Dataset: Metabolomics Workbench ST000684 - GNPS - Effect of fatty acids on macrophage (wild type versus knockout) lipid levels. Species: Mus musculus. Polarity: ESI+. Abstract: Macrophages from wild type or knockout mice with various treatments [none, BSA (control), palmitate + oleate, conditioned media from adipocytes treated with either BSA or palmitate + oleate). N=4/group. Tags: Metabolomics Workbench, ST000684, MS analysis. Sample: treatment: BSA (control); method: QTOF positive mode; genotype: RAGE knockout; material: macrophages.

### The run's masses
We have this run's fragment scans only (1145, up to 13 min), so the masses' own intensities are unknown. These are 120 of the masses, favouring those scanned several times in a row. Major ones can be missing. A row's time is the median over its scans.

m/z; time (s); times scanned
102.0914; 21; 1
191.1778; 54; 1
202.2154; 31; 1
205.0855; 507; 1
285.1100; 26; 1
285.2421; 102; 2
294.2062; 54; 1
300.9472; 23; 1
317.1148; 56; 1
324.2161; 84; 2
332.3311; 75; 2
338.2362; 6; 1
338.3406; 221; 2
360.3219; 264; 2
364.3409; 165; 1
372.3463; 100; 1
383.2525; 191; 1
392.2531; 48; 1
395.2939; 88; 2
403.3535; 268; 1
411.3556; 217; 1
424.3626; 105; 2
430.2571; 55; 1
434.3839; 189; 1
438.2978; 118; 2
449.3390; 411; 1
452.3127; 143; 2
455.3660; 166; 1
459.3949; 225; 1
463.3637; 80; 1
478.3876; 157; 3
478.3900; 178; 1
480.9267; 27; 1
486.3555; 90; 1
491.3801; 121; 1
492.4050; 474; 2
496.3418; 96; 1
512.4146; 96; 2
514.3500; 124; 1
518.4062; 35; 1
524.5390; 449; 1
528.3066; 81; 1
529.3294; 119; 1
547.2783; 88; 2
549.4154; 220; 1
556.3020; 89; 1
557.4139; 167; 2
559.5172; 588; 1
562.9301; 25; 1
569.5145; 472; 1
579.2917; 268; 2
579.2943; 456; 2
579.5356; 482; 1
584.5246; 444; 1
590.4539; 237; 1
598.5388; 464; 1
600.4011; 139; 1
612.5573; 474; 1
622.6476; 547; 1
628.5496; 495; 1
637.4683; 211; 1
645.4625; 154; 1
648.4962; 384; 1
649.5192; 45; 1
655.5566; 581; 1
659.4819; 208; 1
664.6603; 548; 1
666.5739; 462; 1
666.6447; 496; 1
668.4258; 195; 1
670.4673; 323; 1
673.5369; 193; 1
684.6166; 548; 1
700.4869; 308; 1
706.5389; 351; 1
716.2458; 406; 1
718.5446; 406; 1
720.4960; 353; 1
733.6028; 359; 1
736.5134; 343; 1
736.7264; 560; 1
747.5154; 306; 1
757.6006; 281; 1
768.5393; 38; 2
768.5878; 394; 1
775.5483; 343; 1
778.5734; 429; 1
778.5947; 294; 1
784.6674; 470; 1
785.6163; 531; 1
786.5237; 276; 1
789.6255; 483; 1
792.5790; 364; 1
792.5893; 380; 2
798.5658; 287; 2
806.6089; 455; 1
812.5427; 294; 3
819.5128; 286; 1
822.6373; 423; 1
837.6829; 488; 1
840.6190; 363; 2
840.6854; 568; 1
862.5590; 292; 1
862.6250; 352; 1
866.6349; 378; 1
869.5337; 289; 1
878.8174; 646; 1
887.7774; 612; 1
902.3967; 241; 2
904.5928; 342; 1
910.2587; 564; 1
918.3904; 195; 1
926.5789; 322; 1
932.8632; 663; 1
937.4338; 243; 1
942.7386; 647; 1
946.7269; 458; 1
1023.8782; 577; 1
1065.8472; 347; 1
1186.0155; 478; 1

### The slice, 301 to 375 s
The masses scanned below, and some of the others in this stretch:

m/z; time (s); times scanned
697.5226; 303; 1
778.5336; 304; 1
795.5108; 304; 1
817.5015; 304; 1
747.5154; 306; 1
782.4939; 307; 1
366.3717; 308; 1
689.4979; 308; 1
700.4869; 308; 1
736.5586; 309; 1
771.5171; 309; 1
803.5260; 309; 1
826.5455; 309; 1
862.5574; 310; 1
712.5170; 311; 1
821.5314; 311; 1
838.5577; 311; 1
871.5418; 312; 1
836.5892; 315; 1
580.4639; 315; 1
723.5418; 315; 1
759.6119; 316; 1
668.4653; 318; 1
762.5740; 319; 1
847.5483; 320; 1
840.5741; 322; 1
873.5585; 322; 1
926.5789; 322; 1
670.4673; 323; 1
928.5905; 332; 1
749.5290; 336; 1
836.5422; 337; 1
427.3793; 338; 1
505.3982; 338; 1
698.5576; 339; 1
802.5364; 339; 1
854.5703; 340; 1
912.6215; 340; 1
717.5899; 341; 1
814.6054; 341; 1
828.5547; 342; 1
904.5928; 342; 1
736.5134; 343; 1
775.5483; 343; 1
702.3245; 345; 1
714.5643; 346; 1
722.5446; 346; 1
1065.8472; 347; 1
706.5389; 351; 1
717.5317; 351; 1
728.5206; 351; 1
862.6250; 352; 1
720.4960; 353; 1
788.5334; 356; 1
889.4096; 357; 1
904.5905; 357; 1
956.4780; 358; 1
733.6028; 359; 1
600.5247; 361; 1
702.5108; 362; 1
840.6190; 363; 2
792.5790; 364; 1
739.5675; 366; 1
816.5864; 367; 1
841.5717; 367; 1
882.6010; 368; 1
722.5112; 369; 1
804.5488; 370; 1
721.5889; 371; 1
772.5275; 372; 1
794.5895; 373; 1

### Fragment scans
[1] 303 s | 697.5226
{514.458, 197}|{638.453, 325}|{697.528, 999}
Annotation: Lipid SM 32:1;O2 (C37H75N2O6P, [M+Na]+); chains and positions are not fixed. (p = 0.96).
Fragment ions: 697.528 = precursor | 638.453 = C34H66NNaO6P+

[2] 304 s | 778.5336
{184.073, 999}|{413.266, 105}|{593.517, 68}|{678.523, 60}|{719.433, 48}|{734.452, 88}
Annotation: phosphatidylcholine; PC 36:6; C44H76NO8P; [M+H]+.
Fragment ions: 678.523 = C40H73NO5P+ | 184.073 = C5H15NO4P+

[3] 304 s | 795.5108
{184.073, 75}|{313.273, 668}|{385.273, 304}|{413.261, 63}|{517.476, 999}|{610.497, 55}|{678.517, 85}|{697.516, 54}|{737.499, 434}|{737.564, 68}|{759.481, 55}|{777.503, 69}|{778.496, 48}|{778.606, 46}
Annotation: Ion formula probably C44H76O10P+.
Fragment ions: 777.503 = C44H74O9P+ | 697.516 = C40H74O7P+ | 517.476 = C38H61+ | 385.273 = C25H37O3+ | 313.273 = C19H37O3+

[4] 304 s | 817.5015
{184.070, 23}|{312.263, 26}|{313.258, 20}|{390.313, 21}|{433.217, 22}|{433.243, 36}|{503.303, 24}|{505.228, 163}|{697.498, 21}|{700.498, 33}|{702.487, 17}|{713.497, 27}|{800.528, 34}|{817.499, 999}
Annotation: Ion formula probably C44H75NaO10P+. This scan alone may not settle the call. (p = 0.78).
Fragment ions: 817.499 = precursor | 700.498 = C39H73O8P+• | 505.228 = C25H39NaO7P+ | 390.313 = C25H42O3+•

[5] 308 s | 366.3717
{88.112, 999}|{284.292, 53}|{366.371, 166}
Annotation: Ion C24H48NO+, likely [M+H]+ of C24H47NO; structure open. This scan alone may not settle the call. (p = 0.72).
Ranked candidates for C24H47NO [M+H]+: N-pentylnonadec-9-enamide, CCCCCCCCCC=CCCCCCCCC(=O)NCCCCC 13% | something else 87%
Fragment ions: 366.371 = precursor | 88.112 = C5H14N+

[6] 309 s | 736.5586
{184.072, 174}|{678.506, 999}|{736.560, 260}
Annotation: Ion formula probably C44H71N7NaO+. This scan alone may not settle the call. (p = 0.79).
Fragment ions: 736.560 = precursor | 678.506 = C42H65N5NaO+

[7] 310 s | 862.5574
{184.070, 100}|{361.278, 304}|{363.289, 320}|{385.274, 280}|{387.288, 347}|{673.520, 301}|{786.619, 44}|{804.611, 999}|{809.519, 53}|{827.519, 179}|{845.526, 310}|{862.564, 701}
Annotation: Level 3: PG 42:9 | C48H77O10P | [M+NH4]+.
Fragment ions: 862.564 = precursor | 845.526 = C48H78O10P+ | 827.519 = C48H76O9P+ | 387.288 = C25H39O3+ | 385.274 = C25H37O3+ | 363.289 = C23H39O3+

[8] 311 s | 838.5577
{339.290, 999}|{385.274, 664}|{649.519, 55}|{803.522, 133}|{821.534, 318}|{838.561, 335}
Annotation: Ion formula probably C46H81NO10P+.
Fragment ions: 838.561 = precursor | 821.534 = C46H78O10P+ | 803.522 = C46H76O9P+ | 385.274 = C25H37O3+ | 339.290 = C21H39O3+

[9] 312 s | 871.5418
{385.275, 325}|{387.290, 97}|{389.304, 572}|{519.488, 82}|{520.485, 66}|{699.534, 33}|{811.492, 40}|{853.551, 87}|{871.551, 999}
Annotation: Ion formula probably C50H80O10P+.
Fragment ions: 871.551 = precursor | 811.492 = C47H72O9P+ | 389.304 = C25H41O3+ | 387.290 = C25H39O3+ | 385.275 = C25H37O3+

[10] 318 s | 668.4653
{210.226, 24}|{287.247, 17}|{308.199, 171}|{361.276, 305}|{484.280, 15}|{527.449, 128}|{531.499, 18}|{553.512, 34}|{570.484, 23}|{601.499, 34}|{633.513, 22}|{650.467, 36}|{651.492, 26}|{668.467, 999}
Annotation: Probably PE O-32:5, C37H66NO7P, as [M+H]+. (p = 0.78).
Fragment ions: 668.467 = precursor | 570.484 = C37H64NO3+ | 484.280 = C25H43NO6P+ | 361.276 = C26H35N+•

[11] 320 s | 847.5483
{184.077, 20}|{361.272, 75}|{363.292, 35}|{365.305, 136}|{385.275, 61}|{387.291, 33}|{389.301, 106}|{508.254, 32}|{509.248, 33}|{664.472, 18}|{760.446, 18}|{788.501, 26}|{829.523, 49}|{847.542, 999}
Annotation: Ion formula probably C48H80O10P+. Another ion of the same compound would help confirm this.

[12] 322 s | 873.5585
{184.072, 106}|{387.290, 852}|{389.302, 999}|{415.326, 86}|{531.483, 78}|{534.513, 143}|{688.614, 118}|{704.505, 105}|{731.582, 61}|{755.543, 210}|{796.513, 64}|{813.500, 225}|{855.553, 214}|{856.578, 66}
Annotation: Ion formula probably C50H82O10P+. Another ion of the same compound would help confirm this. (p = 0.76).
Fragment ions: 855.553 = C50H80O9P+ | 813.500 = C47H74O9P+ | 731.582 = C45H79O7+ | 688.614 = C48H80O2+• | 534.513 = C39H66+• | 389.302 = C25H41O3+ | 387.290 = C25H39O3+

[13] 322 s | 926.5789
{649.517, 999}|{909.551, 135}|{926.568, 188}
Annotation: Ion C49H85NO13P+, likely [M+NH4]+ of C49H81O13P; structure open. (p = 0.87).
Fragment ions: 926.568 = precursor | 909.551 = C49H82O13P+

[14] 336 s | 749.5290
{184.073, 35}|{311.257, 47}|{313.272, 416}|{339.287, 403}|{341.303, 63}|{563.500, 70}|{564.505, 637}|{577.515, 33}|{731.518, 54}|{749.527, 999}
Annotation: The ion is C40H78O10P+. (p = 0.96). Likely class: Glycerophospholipids.
Fragment ions: 749.527 = precursor | 731.518 = C40H76O9P+ | 577.515 = C37H69O4+ | 563.500 = C36H67O4+ | 341.303 = C21H41O3+ | 339.287 = C21H39O3+ | 313.272 = C19H37O3+ | 311.257 = C19H35O3+

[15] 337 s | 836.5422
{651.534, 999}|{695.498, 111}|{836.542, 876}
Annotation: Ion formula probably C46H79NO10P+. (p = 0.84). Likely class: Glycerophospholipids.
Fragment ions: 836.542 = precursor | 695.498 = C40H72O7P+

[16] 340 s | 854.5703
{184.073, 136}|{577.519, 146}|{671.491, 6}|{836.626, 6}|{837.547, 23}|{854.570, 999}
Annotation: Ion formula probably C43H85NO13P+. (p = 0.59).
Fragment ions: 854.570 = precursor | 837.547 = C43H82O13P+ | 184.073 = C5H15NO4P+

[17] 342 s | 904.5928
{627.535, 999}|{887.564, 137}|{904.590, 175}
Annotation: Ion C47H87NO13P+, likely [M+NH4]+ of C47H83O13P; structure open. (p = 1.00). Likely class: Glycerophospholipids.
Fragment ions: 904.590 = precursor | 887.564 = C47H84O13P+ | 627.535 = C41H71O4+

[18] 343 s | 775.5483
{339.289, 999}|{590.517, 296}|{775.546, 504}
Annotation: Ion formula probably C42H80O10P+.
Fragment ions: 775.546 = precursor | 339.289 = C21H39O3+

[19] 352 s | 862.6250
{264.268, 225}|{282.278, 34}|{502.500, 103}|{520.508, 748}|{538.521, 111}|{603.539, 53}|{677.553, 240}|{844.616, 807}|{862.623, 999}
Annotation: A weak lead: Hex2Cer 34:1;O2, C46H87NO13, [M+H]+. (p = 0.65).
Fragment ions: 862.623 = precursor | 844.616 = C46H86NO12+ | 677.553 = C38H77O9+ | 520.508 = C34H66NO2+ | 282.278 = C18H36NO+ | 264.268 = C18H34N+

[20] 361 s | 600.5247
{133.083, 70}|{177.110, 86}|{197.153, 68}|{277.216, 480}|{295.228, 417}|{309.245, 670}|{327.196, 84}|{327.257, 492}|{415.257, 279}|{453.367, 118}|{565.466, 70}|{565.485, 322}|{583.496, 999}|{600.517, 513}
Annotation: Losses from the precursor: NH3 to 583.496, H2O + NH3 to 565.485.

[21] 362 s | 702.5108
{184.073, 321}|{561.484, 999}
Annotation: Ion formula probably C38H73NO8P+. (p = 0.87).
Fragment ions: 561.484 = C36H65O4+ | 184.073 = C5H15NO4P+

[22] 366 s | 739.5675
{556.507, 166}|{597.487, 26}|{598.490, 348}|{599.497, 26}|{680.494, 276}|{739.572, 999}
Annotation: Ion C40H81N2NaO6P+, likely [M+Na]+ of C40H81N2O6P; structure open. (p = 0.84). Likely class: Sphingolipids.
Fragment ions: 739.572 = precursor | 680.494 = C37H72NNaO6P+

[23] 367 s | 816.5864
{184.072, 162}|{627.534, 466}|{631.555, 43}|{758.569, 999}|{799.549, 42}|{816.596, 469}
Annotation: Ion formula probably C48H83NO7P+. This scan alone may not settle the call.

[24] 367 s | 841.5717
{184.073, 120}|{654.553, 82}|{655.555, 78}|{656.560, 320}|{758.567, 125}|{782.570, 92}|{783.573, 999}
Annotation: Ion formula probably C45H82N2O10P+. Another ion of the same compound would help confirm this.

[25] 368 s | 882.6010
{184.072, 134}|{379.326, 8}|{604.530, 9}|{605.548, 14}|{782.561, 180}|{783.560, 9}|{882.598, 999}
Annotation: Level 3: PC 44:10 | C52H84NO8P | [M+H]+.
Fragment ions: 882.598 = precursor | 782.561 = C51H77NO3P+ | 605.548 = C39H73O4+ | 604.530 = C38H70NO4+ | 184.072 = C5H15NO4P+

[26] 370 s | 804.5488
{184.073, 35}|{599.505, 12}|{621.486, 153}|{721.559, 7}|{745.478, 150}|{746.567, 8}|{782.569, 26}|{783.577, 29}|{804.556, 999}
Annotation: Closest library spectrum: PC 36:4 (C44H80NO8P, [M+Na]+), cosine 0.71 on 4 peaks; too weak to name it.

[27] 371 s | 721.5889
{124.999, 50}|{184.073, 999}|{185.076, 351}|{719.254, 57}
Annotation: Ion C39H82N2O7P+, likely [M+H]+ of C39H81N2O7P; structure open. (p = 0.84).
Fragment ions: 184.073 = C5H15NO4P+ | 124.999 = C2H6O4P+

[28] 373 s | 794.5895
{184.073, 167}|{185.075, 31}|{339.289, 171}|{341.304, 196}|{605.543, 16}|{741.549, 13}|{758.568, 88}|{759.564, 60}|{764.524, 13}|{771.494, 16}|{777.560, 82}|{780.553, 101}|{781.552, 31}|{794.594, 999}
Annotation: Losses from the precursor: NH3 to 777.560, 2 H2O to 758.568.

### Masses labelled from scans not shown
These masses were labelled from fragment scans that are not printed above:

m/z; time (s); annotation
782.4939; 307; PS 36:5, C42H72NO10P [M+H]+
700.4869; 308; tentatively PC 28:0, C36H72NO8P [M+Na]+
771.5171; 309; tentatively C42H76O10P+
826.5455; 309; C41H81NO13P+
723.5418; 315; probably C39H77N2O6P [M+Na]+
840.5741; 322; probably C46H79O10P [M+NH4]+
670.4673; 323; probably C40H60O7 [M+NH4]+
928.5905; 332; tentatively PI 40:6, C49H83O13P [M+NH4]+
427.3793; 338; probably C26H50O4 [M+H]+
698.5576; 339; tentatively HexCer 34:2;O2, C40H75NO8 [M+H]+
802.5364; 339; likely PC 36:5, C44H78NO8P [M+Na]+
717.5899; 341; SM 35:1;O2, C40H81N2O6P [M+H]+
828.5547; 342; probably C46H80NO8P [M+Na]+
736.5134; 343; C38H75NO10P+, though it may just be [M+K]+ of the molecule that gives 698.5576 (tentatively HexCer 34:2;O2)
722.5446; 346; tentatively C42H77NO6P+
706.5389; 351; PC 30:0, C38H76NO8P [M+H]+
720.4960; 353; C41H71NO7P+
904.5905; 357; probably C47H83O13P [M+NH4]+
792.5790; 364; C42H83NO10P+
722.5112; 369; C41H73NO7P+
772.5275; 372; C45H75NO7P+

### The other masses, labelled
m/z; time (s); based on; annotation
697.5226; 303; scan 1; SM 32:1;O2, C37H75N2O6P [M+Na]+
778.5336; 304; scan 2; PC 36:6, C44H76NO8P [M+H]+
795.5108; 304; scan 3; tentatively C44H76O10P+
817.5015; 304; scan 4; tentatively C44H75NaO10P+
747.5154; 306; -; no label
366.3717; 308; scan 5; probably C24H47NO [M+H]+
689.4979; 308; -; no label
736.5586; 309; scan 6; tentatively C44H71N7NaO+
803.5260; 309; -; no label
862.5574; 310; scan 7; PG 42:9 or its isomer BMP, C48H77O10P [M+NH4]+
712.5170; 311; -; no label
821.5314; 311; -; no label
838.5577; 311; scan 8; tentatively C46H81NO10P+
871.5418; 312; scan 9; tentatively C50H80O10P+
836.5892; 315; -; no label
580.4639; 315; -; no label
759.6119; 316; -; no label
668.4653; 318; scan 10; likely PE O-32:5, C37H66NO7P [M+H]+
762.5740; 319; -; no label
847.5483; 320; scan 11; tentatively C48H80O10P+
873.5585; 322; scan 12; tentatively C50H82O10P+
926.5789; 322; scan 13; probably C49H81O13P [M+NH4]+
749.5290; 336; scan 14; C40H78O10P+
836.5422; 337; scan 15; tentatively C46H79NO10P+
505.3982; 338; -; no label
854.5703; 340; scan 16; tentatively C43H85NO13P+
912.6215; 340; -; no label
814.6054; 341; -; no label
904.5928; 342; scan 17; probably C47H83O13P [M+NH4]+
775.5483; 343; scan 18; tentatively C42H80O10P+
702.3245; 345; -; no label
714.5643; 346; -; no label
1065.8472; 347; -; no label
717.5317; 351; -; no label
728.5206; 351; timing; probably [M+Na]+ of the molecule that gives 706.5389 (PC 30:0)
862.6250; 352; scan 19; tentatively Hex2Cer 34:1;O2, C46H87NO13 [M+H]+
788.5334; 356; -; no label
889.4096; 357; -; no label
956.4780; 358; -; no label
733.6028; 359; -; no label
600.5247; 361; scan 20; no label
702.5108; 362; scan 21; tentatively C38H73NO8P+
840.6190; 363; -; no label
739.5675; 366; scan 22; probably C40H81N2O6P [M+Na]+
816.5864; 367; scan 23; tentatively C48H83NO7P+
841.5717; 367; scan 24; tentatively C45H82N2O10P+
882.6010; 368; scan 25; PC 44:10, C52H84NO8P [M+H]+
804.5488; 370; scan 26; no label
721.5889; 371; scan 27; probably C39H81N2O7P [M+H]+
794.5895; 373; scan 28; no label

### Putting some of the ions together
- At 351 s, 2 masses probably come from one molecule, PC 30:0 (C38H76NO8P): 706.5389 [M+H]+ and 728.5206 [M+Na]+.